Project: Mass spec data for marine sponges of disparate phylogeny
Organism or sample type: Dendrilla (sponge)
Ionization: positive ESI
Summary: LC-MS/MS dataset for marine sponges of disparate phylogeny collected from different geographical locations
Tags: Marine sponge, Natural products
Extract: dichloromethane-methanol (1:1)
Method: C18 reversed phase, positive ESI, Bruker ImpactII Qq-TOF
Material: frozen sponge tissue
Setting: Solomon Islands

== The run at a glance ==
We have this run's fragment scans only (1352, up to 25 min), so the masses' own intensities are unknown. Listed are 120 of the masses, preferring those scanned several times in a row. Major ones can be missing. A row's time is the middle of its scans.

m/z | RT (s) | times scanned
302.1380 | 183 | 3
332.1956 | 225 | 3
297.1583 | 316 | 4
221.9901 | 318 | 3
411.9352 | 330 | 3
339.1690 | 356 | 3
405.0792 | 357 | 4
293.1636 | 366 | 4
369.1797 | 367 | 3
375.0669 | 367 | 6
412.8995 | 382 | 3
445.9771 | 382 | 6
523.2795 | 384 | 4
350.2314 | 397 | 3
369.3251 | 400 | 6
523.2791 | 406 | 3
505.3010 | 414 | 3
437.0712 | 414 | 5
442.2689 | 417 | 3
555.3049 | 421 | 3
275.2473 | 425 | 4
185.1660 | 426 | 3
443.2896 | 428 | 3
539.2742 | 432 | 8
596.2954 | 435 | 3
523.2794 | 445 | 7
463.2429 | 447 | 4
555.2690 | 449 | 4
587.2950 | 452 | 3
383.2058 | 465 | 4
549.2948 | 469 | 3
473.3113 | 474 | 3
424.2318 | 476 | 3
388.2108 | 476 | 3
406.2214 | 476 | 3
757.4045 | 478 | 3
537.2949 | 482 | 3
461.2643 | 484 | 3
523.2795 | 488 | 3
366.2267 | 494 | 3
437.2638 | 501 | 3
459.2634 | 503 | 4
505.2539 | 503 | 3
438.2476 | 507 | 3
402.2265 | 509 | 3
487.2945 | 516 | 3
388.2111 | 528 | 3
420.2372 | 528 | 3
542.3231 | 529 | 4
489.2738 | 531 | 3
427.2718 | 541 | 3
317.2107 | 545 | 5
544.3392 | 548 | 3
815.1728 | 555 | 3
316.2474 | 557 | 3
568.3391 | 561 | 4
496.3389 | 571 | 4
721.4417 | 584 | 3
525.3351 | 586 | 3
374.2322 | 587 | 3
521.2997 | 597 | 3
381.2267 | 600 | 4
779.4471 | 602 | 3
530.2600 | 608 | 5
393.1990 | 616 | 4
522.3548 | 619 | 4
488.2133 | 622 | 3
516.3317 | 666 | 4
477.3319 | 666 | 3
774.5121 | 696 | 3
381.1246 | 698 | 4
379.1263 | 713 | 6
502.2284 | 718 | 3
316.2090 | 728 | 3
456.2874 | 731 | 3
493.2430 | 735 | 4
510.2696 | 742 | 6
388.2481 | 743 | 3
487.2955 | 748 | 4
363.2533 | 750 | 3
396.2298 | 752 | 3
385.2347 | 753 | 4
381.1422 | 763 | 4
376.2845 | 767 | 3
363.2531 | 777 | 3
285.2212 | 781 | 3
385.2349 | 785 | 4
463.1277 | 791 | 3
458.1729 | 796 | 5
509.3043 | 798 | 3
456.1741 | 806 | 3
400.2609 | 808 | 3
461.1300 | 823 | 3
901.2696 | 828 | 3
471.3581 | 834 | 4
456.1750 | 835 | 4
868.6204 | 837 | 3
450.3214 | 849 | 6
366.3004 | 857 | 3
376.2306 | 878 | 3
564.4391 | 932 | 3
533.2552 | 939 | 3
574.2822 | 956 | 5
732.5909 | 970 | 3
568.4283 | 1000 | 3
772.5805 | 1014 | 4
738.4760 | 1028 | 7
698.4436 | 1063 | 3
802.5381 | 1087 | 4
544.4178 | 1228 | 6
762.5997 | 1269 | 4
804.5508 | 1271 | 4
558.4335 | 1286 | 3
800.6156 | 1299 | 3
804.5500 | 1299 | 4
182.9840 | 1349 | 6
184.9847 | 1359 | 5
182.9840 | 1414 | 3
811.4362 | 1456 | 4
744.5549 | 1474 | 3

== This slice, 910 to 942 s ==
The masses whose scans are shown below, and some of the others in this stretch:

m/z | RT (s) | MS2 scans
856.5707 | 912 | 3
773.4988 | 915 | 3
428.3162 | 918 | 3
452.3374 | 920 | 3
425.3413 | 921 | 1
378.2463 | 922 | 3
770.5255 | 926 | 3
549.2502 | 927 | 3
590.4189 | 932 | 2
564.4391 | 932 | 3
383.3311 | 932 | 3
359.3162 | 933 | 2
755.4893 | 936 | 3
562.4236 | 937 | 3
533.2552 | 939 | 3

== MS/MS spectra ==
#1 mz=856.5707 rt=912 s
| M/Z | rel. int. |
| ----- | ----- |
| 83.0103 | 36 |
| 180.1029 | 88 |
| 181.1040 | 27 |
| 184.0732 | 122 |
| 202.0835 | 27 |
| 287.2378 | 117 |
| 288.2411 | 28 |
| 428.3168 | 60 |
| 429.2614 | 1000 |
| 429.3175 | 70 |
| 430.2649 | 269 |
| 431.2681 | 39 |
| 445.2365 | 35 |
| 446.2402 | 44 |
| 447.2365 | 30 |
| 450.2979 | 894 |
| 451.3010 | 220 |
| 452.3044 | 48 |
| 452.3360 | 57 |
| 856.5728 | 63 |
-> Best ion formula, uncertain: C46H83NO11P+.
Peak formulas, by exact mass: m/z 856.5728 precursor; m/z 452.3360 C26H46NO5+; m/z 428.3168 C27H42NO3+; m/z 287.2378 C20H31O+; m/z 184.0732 C5H15NO4P+; m/z 180.1029 C10H14NO2+

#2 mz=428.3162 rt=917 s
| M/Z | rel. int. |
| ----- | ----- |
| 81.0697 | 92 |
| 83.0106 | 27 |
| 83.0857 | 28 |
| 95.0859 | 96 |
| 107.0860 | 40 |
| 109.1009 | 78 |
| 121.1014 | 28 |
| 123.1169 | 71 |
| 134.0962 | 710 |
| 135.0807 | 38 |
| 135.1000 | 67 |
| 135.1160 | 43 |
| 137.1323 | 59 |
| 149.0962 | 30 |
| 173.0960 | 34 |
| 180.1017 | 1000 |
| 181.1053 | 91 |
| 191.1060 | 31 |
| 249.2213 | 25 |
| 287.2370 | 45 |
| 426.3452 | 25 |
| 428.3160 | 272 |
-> Ion C27H42NO3+, likely [M+H]+ of C27H41NO3; structure open. Likely class: Macrolide lactams.
Candidates for C27H41NO3 [M+H]+, with the chance of each: 0.17 C=CCCCC1CC(C)CCC(C)CC(C)C(=O)N(C)C(Cc2ccccc2)C(=O)O1; 0.83 not listed
Peak formulas, by exact mass: m/z 428.3160 precursor; m/z 287.2370 C20H31O+; m/z 180.1017 C10H14NO2+; m/z 137.1323 C10H17+; m/z 135.1160 C10H15+; m/z 134.0962 C9H12N+; m/z 123.1169 C9H15+; m/z 109.1009 C8H13+; m/z 107.0860 C8H11+; m/z 95.0859 C7H11+; m/z 81.0697 C6H9+

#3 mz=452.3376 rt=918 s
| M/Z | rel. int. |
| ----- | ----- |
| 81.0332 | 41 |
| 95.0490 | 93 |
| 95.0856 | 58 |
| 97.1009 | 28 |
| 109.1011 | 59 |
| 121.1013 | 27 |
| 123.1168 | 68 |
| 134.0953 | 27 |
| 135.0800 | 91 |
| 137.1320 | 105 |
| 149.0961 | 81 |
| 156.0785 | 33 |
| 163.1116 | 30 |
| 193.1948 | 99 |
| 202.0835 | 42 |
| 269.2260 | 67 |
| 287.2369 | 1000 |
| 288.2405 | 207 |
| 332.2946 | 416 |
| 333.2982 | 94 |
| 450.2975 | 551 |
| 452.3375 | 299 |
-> Best ion formula, uncertain: C26H46NO5+. The call may need more than this one scan.
Peak formulas, by exact mass: m/z 452.3375 precursor; m/z 332.2946 C22H38NO+; m/z 287.2369 C20H31O+; m/z 193.1948 C14H25+; m/z 149.0961 C10H13O+; m/z 137.1320 C10H17+; m/z 135.0800 C9H11O+; m/z 123.1168 C9H15+; m/z 109.1011 C8H13+; m/z 95.0856 C7H11+; m/z 95.0490 C6H7O+; m/z 81.0332 C5H5O+

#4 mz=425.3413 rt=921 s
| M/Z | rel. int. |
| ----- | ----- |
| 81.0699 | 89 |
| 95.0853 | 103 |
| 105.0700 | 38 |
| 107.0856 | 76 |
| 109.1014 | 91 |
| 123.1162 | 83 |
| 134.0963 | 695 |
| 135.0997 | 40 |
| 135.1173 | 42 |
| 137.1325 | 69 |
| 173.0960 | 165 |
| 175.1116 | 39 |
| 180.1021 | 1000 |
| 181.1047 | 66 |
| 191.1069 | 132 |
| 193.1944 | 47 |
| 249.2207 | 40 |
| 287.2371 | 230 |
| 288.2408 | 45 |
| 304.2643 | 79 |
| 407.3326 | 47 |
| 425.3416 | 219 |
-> Best ion formula, uncertain: C29H45O2+. Some main peaks are unassigned, so the spectrum may be mixed.

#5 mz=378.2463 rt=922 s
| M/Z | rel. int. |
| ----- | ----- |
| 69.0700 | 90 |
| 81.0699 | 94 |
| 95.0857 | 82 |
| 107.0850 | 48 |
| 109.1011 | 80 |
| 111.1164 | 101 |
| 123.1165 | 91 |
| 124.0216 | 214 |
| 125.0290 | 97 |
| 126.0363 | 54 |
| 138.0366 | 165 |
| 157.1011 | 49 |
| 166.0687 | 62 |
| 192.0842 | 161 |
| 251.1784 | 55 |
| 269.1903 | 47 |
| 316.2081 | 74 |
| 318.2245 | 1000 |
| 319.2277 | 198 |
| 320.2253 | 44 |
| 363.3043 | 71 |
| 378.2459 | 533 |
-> Best ion formula, uncertain: C22H36NO2S+.
Peak formulas, by exact mass: m/z 378.2459 precursor; m/z 318.2245 C20H32NS+ (loss of C2H4O2); m/z 316.2081 C20H30NS+ (loss of C2H6O2); m/z 269.1903 C19H25O+; m/z 251.1784 C19H23+; m/z 192.0842 C11H14NS+; m/z 166.0687 C9H12NS+; m/z 157.1011 C12H13+; m/z 138.0366 C7H8NS+; m/z 126.0363 C6H8NS+; m/z 124.0216 C6H6NS+; m/z 123.1165 C9H15+; m/z 111.1164 C8H15+; m/z 109.1011 C8H13+; m/z 107.0850 C8H11+; m/z 95.0857 C7H11+; m/z 81.0699 C6H9+; m/z 69.0700 C5H9+

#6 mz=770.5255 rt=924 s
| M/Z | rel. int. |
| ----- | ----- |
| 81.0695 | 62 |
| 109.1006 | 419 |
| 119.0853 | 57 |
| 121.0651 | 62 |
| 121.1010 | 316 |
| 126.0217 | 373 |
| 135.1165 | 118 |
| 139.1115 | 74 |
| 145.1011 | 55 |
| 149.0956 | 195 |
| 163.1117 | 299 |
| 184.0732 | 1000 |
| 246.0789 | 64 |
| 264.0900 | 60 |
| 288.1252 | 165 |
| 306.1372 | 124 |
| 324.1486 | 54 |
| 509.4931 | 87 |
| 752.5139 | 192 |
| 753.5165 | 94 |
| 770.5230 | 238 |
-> Tentatively the lipid PC 34:4;O (C42H76NO9P, [M+H]+). A better scan would help confirm this.
Peak formulas, by exact mass: m/z 770.5230 precursor; m/z 509.4931 C33H65O3+; m/z 184.0732 C5H15NO4P+; m/z 163.1117 C11H15O+; m/z 149.0956 C10H13O+; m/z 145.1011 C11H13+; m/z 139.1115 C9H15O+; m/z 135.1165 C10H15+; m/z 121.1010 C9H13+; m/z 121.0651 C8H9O+; m/z 119.0853 C9H11+; m/z 109.1006 C8H13+; m/z 81.0695 C6H9+

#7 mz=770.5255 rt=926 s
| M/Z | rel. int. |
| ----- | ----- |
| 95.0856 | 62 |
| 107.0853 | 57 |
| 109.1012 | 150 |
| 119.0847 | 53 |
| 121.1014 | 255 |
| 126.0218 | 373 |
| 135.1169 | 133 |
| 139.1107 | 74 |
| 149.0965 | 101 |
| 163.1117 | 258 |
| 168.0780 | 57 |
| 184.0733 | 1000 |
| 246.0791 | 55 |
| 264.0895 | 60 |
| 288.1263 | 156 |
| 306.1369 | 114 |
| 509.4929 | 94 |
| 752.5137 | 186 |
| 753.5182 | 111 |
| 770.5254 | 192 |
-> Tentatively the lipid PC 34:4;O (C42H76NO9P, [M+H]+). A better scan would help confirm this.
Peak formulas, by exact mass: m/z 770.5254 precursor; m/z 509.4929 C33H65O3+; m/z 184.0733 C5H15NO4P+; m/z 168.0780 C5H15NO3P+; m/z 163.1117 C11H15O+; m/z 149.0965 C10H13O+; m/z 139.1107 C9H15O+; m/z 135.1169 C10H15+; m/z 121.1014 C9H13+; m/z 119.0847 C9H11+; m/z 109.1012 C8H13+; m/z 107.0853 C8H11+; m/z 95.0856 C7H11+

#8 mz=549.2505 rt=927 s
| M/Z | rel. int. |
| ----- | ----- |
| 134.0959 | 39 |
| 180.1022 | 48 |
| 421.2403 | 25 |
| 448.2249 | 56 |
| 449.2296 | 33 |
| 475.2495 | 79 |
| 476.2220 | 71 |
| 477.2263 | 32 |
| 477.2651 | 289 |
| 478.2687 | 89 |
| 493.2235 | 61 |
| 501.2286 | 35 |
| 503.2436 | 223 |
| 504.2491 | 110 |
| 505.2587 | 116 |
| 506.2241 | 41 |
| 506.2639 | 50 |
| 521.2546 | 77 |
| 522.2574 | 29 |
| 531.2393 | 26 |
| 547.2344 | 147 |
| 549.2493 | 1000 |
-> Ion C33H33N4O4+, likely [M+H]+ of C33H32N4O4; structure open.
Candidates for C33H32N4O4 [M+H]+, with the chance of each: 0.10 C=Cc1c(C)c2cc3nc4c5c6nc(cc7[nH]c(cc1[nH]2)c(C)c7CC)C(C)=C6C(=O)OC5(O)C(=O)CCC4C3C; 0.09 C=CC1=C(C)c2cc3[nH]c(c4c5[nH]c(cc6nc(cc1n2)C(C)=C6CC)c(C)c5C(=O)OC4=O)C(CCC=O)C3C (in silico); 0.81 not listed
Peak formulas, by exact mass: m/z 549.2493 precursor; m/z 531.2393 C33H31N4O3+ (loss of H2O); m/z 521.2546 C32H33N4O3+ (loss of CO); m/z 505.2587 C32H33N4O2+ (loss of CO2); m/z 503.2436 C32H31N4O2+ (loss of CH2O2); m/z 501.2286 C32H29N4O2+ (loss of CH4O2); m/z 493.2235 C30H29N4O3+ (loss of C3H4O); m/z 477.2651 C31H33N4O+ (loss of C2O3); m/z 476.2220 C32H30NO3+ (loss of CH3N3O); m/z 475.2495 C31H31N4O+ (loss of C2H2O3); m/z 421.2403 C28H29N4+; m/z 180.1022 C10H14NO2+; m/z 134.0959 C9H12N+

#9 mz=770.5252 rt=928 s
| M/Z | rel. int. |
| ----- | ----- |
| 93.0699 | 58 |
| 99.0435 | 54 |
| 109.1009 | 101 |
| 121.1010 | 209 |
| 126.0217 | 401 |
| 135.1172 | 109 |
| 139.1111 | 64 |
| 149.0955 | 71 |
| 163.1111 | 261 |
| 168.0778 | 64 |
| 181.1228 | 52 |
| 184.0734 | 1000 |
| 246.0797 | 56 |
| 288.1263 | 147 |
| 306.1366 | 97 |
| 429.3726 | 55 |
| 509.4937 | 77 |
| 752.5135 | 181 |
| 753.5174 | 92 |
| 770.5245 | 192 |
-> Tentatively the lipid PC 34:4;O (C42H76NO9P, [M+H]+). A better scan would help confirm this.
Peak formulas, by exact mass: m/z 770.5245 precursor; m/z 509.4937 C33H65O3+; m/z 429.3726 C29H49O2+; m/z 184.0734 C5H15NO4P+; m/z 181.1228 C11H17O2+; m/z 168.0778 C5H15NO3P+; m/z 163.1111 C11H15O+; m/z 149.0955 C10H13O+; m/z 139.1111 C9H15O+; m/z 135.1172 C10H15+; m/z 121.1010 C9H13+; m/z 109.1009 C8H13+; m/z 99.0435 C5H7O2+; m/z 93.0699 C7H9+

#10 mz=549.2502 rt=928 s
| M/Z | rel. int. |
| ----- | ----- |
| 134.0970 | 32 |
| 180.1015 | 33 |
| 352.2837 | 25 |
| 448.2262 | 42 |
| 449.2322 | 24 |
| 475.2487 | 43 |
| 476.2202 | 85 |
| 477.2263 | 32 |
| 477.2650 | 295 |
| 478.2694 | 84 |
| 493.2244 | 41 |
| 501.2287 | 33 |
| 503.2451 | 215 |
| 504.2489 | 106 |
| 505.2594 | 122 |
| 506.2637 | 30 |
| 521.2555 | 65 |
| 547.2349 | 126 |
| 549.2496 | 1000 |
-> Ion C33H33N4O4+, likely [M+H]+ of C33H32N4O4; structure open. Likely class: Tetrapyrroles and derivatives.
Candidates for C33H32N4O4 [M+H]+, with the chance of each: 0.10 C=Cc1c(C)c2cc3nc4c5c6nc(cc7[nH]c(cc1[nH]2)c(C)c7CC)C(C)=C6C(=O)OC5(O)C(=O)CCC4C3C; 0.09 C=CC1=C(C)c2cc3[nH]c(c4c5[nH]c(cc6nc(cc1n2)C(C)=C6CC)c(C)c5C(=O)OC4=O)C(CCC=O)C3C (in silico); 0.81 not listed
Peak formulas, by exact mass: m/z 549.2496 precursor; m/z 521.2555 C32H33N4O3+ (loss of CO); m/z 505.2594 C32H33N4O2+ (loss of CO2); m/z 503.2451 C32H31N4O2+ (loss of CH2O2); m/z 501.2287 C32H29N4O2+ (loss of CH4O2); m/z 493.2244 C30H29N4O3+ (loss of C3H4O); m/z 477.2650 C31H33N4O+ (loss of C2O3); m/z 476.2202 C32H30NO3+ (loss of CH3N3O); m/z 475.2487 C31H31N4O+ (loss of C2H2O3); m/z 449.2322 C29H29N4O+; m/z 448.2262 C31H30NO2+; m/z 180.1015 C10H14NO2+; m/z 134.0970 C9H12N+

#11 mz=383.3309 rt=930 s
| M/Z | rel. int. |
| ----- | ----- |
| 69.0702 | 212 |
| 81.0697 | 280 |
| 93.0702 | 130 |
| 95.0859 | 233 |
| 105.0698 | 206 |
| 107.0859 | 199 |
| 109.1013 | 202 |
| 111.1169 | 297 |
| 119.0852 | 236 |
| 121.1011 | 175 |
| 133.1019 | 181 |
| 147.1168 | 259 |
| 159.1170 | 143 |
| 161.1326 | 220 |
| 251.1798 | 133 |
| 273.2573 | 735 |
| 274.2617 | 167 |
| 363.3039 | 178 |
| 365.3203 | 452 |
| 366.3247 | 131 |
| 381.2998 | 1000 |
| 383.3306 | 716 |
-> Ion formula C27H43O+; adduct and structure open. Likely class: Steroids and steroid derivatives.
Peak formulas, by exact mass: m/z 383.3306 precursor; m/z 365.3203 C27H41+ (loss of H2O); m/z 273.2573 C20H33+; m/z 161.1326 C12H17+; m/z 159.1170 C12H15+; m/z 147.1168 C11H15+; m/z 133.1019 C10H13+; m/z 121.1011 C9H13+; m/z 119.0852 C9H11+; m/z 111.1169 C8H15+; m/z 109.1013 C8H13+; m/z 107.0859 C8H11+; m/z 105.0698 C8H9+; m/z 95.0859 C7H11+; m/z 93.0702 C7H9+; m/z 81.0697 C6H9+; m/z 69.0702 C5H9+

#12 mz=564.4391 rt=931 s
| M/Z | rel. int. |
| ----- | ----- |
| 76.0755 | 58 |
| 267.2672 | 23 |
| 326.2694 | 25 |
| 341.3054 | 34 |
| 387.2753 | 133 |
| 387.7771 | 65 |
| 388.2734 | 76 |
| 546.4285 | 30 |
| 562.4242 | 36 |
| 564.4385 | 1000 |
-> Ion C30H63NO6P+, likely [M+H]+ of C30H62NO6P; structure open. A better scan would help confirm this.
Peak formulas, by exact mass: m/z 564.4385 precursor; m/z 546.4285 C30H61NO5P+ (loss of H2O); m/z 341.3054 C21H41O3+; m/z 326.2694 C19H36NO3+; m/z 267.2672 C18H35O+; m/z 76.0755 C3H10NO+

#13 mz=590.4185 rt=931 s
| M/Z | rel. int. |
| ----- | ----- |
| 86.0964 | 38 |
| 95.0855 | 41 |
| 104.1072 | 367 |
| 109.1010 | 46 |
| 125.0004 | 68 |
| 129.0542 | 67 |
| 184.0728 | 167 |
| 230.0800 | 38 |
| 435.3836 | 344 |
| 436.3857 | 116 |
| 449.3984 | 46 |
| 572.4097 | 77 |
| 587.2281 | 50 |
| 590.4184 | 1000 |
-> Ion formula C31H61NO7P+; adduct and structure open. Likely class: Glycerophospholipids.
Peak formulas, by exact mass: m/z 590.4184 precursor; m/z 572.4097 C31H59NO6P+ (loss of H2O); m/z 449.3984 C29H53O3+; m/z 435.3836 C28H51O3+; m/z 184.0728 C5H15NO4P+; m/z 129.0542 C6H9O3+; m/z 125.0004 C2H6O4P+; m/z 109.1010 C8H13+; m/z 104.1072 C5H14NO+; m/z 95.0855 C7H11+; m/z 86.0964 C5H12N+

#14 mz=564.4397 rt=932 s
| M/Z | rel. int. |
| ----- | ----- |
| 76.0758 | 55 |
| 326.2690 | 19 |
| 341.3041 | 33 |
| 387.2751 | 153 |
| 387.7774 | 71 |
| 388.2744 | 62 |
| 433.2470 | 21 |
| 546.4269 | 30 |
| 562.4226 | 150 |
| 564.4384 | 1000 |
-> Best ion formula, uncertain: C30H63NO6P+. A better scan would help confirm this.

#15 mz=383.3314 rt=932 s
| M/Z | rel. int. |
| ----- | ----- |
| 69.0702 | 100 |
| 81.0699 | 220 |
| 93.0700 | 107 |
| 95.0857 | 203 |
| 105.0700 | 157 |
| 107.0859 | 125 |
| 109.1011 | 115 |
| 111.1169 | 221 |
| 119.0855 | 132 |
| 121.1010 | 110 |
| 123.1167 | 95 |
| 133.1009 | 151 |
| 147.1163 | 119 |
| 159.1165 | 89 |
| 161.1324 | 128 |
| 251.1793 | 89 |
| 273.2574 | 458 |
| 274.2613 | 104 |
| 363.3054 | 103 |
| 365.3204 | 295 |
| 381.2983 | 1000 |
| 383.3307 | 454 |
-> Ion formula C27H43O+; adduct and structure open.
Peak formulas, by exact mass: m/z 383.3307 precursor; m/z 365.3204 C27H41+ (loss of H2O); m/z 273.2574 C20H33+; m/z 161.1324 C12H17+; m/z 159.1165 C12H15+; m/z 147.1163 C11H15+; m/z 133.1009 C10H13+; m/z 123.1167 C9H15+; m/z 121.1010 C9H13+; m/z 119.0855 C9H11+; m/z 111.1169 C8H15+; m/z 109.1011 C8H13+; m/z 107.0859 C8H11+; m/z 105.0700 C8H9+; m/z 95.0857 C7H11+; m/z 93.0700 C7H9+; m/z 81.0699 C6H9+; m/z 69.0702 C5H9+

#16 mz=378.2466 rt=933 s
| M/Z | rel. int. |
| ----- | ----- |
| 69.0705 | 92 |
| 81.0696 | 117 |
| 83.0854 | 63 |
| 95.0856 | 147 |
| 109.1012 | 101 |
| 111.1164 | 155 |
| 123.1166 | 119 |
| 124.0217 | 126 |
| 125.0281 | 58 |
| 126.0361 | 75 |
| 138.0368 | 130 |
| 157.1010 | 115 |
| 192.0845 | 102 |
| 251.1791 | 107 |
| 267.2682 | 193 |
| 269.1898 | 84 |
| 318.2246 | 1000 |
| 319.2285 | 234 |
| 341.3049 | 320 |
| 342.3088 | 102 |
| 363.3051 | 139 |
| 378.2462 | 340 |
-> Best ion formula, uncertain: C22H36NO2S+.
Peak formulas, by exact mass: m/z 378.2462 precursor; m/z 318.2246 C20H32NS+ (loss of C2H4O2); m/z 269.1898 C19H25O+; m/z 251.1791 C19H23+; m/z 192.0845 C11H14NS+; m/z 157.1010 C12H13+; m/z 138.0368 C7H8NS+; m/z 126.0361 C6H8NS+; m/z 124.0217 C6H6NS+; m/z 123.1166 C9H15+; m/z 111.1164 C8H15+; m/z 109.1012 C8H13+; m/z 95.0856 C7H11+; m/z 83.0854 C6H11+; m/z 81.0696 C6H9+; m/z 69.0705 C5H9+

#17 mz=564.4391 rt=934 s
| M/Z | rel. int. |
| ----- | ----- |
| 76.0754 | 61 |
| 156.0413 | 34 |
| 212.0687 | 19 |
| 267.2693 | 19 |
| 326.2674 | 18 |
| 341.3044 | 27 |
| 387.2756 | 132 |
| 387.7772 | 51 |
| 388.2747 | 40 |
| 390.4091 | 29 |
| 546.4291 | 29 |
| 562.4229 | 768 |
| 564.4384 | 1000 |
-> Best ion formula, uncertain: C30H63NO6P+.

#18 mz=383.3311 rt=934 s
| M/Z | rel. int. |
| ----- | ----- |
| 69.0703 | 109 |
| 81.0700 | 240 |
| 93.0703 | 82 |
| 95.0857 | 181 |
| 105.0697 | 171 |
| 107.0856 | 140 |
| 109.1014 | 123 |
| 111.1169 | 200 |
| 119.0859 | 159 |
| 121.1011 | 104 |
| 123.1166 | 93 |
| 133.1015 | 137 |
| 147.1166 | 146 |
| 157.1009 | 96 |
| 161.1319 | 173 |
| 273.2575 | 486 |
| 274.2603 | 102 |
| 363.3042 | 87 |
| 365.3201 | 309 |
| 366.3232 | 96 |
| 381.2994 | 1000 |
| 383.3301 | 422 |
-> Ion formula C27H43O+; adduct and structure open. Likely class: Steroids and steroid derivatives.
Peak formulas, by exact mass: m/z 383.3301 precursor; m/z 365.3201 C27H41+ (loss of H2O); m/z 273.2575 C20H33+; m/z 161.1319 C12H17+; m/z 157.1009 C12H13+; m/z 147.1166 C11H15+; m/z 133.1015 C10H13+; m/z 123.1166 C9H15+; m/z 121.1011 C9H13+; m/z 119.0859 C9H11+; m/z 111.1169 C8H15+; m/z 109.1014 C8H13+; m/z 107.0856 C8H11+; m/z 105.0697 C8H9+; m/z 95.0857 C7H11+; m/z 93.0703 C7H9+; m/z 81.0700 C6H9+; m/z 69.0703 C5H9+

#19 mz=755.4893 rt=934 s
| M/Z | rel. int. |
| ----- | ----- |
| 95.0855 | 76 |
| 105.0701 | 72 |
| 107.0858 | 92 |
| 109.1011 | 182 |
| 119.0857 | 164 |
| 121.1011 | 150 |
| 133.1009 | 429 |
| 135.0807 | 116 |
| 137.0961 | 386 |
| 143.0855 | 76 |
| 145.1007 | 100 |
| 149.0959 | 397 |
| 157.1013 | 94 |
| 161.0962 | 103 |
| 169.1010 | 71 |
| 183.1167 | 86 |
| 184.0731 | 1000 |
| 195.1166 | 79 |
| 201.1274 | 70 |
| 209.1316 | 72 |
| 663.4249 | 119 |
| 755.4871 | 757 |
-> Small ions: 169.1010 C13H13+, 157.1013 C12H13+, 145.1007 C11H13+, 143.0855 C11H11+, 133.1009 C10H13+, 121.1011 C9H13+, 119.0857 C9H11+, 109.1011 C8H13+, 107.0858 C8H11+, 105.0701 C8H9+, 95.0855 C7H11+. Ranked ion formulas (unconfirmed): C48H67O7+ 0.10.

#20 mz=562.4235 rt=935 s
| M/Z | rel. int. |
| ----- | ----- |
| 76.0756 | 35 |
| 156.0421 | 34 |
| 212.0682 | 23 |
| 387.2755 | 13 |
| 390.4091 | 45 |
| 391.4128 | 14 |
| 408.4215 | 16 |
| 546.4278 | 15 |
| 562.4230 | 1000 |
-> Tentatively the lipid LPE O-25:2 (C30H60NO6P, [M+H]+).
Peak formulas, by exact mass: m/z 562.4230 precursor; m/z 408.4215 C27H54NO+; m/z 390.4091 C27H52N+; m/z 212.0682 C6H15NO5P+; m/z 156.0421 C3H11NO4P+; m/z 76.0756 C3H10NO+

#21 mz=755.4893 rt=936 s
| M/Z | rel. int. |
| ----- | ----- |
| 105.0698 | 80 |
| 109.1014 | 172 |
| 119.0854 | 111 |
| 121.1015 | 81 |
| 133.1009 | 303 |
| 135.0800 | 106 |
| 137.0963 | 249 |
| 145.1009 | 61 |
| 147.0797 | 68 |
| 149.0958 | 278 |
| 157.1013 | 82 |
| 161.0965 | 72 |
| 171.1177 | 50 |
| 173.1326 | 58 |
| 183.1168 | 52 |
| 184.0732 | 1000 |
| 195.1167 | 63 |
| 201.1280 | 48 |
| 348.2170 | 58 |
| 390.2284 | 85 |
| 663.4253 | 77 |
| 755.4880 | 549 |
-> Small ions: 173.1326 C13H17+, 157.1013 C12H13+, 145.1009 C11H13+, 133.1009 C10H13+, 121.1015 C9H13+, 119.0854 C9H11+, 109.1014 C8H13+, 105.0698 C8H9+.

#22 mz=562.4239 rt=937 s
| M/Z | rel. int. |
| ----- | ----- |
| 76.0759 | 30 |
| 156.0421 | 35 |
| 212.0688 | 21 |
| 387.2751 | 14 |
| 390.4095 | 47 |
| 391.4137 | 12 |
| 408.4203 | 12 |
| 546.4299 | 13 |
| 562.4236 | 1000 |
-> Tentatively the lipid LPE O-25:2 (C30H60NO6P, [M+H]+).
Peak formulas, by exact mass: m/z 562.4236 precursor; m/z 408.4203 C27H54NO+; m/z 390.4095 C27H52N+; m/z 156.0421 C3H11NO4P+; m/z 76.0759 C3H10NO+

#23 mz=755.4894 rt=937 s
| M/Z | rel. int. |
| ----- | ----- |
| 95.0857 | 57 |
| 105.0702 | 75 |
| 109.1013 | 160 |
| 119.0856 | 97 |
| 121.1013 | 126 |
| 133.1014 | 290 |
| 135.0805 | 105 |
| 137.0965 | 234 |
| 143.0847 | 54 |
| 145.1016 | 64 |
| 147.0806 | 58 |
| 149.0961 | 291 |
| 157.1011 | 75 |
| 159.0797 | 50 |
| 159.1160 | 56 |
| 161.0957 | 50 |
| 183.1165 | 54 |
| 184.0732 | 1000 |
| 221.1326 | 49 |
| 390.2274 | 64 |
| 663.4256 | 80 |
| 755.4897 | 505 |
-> Small ions: 157.1011 C12H13+, 145.1016 C11H13+, 133.1014 C10H13+, 121.1013 C9H13+, 119.0856 C9H11+, 109.1013 C8H13+, 105.0702 C8H9+, 95.0857 C7H11+. Ranked ion formulas (unconfirmed): C48H67O7+ 0.13; C41H72O10P+ 0.09.

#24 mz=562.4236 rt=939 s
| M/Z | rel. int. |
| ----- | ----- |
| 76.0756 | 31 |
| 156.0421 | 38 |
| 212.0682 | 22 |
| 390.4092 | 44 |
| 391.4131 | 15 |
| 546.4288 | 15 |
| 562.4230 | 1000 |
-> Tentatively the lipid LPE O-25:2 (C30H60NO6P, [M+H]+).
Peak formulas, by exact mass: m/z 562.4230 precursor; m/z 390.4092 C27H52N+; m/z 212.0682 C6H15NO5P+; m/z 156.0421 C3H11NO4P+; m/z 76.0756 C3H10NO+

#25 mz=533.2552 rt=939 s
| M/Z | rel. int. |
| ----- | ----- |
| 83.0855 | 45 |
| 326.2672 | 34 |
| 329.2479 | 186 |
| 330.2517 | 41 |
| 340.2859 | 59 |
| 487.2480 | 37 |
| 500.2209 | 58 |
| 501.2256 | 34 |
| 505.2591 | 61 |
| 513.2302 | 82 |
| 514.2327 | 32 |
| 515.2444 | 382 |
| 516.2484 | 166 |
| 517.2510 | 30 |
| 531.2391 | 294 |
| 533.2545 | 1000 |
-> Neutral losses: H2O to 515.2444, CO to 505.2591. Small ions: 83.0855 C6H11+.

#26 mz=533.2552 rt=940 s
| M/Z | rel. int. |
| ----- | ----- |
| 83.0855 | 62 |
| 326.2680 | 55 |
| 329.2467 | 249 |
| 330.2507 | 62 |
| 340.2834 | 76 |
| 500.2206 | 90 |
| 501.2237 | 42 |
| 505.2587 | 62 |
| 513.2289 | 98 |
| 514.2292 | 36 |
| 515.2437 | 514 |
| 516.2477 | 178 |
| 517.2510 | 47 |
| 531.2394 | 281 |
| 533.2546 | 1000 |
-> Neutral losses: H2O to 515.2437, CO to 505.2587. Ranked ion formulas (unconfirmed): C28H38KN4O4+ 0.71. If right, neutral C28H38N4O4, [M+K]+. If C28H38KN4O4+: fragment formulas: 515.2437 C28H36KN4O3+, 505.2587 C27H38KN4O3+, 329.2467 C22H33O2+, 83.0855 C6H11+.

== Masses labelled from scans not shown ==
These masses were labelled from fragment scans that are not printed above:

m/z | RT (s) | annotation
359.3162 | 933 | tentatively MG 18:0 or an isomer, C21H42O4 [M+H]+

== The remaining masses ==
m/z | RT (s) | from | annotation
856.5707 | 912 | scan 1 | tentatively C46H83NO11P+
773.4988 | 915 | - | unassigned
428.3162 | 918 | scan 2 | probably C27H41NO3 [M+H]+
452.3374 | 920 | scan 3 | tentatively C26H46NO5+
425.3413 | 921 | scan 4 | tentatively C29H45O2+ (the spectrum may be mixed)
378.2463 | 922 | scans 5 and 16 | tentatively C22H36NO2S+
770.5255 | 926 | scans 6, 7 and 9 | tentatively PC 34:4;O, C42H76NO9P [M+H]+
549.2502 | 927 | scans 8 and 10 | probably C33H32N4O4 [M+H]+
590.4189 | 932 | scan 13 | C31H61NO7P+
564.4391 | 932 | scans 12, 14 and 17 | probably C30H62NO6P [M+H]+
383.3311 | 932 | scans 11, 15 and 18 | C27H43O+
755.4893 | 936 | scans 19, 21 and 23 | unassigned
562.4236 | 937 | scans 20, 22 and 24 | tentatively LPE O-25:2, C30H60NO6P [M+H]+
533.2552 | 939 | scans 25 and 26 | unassigned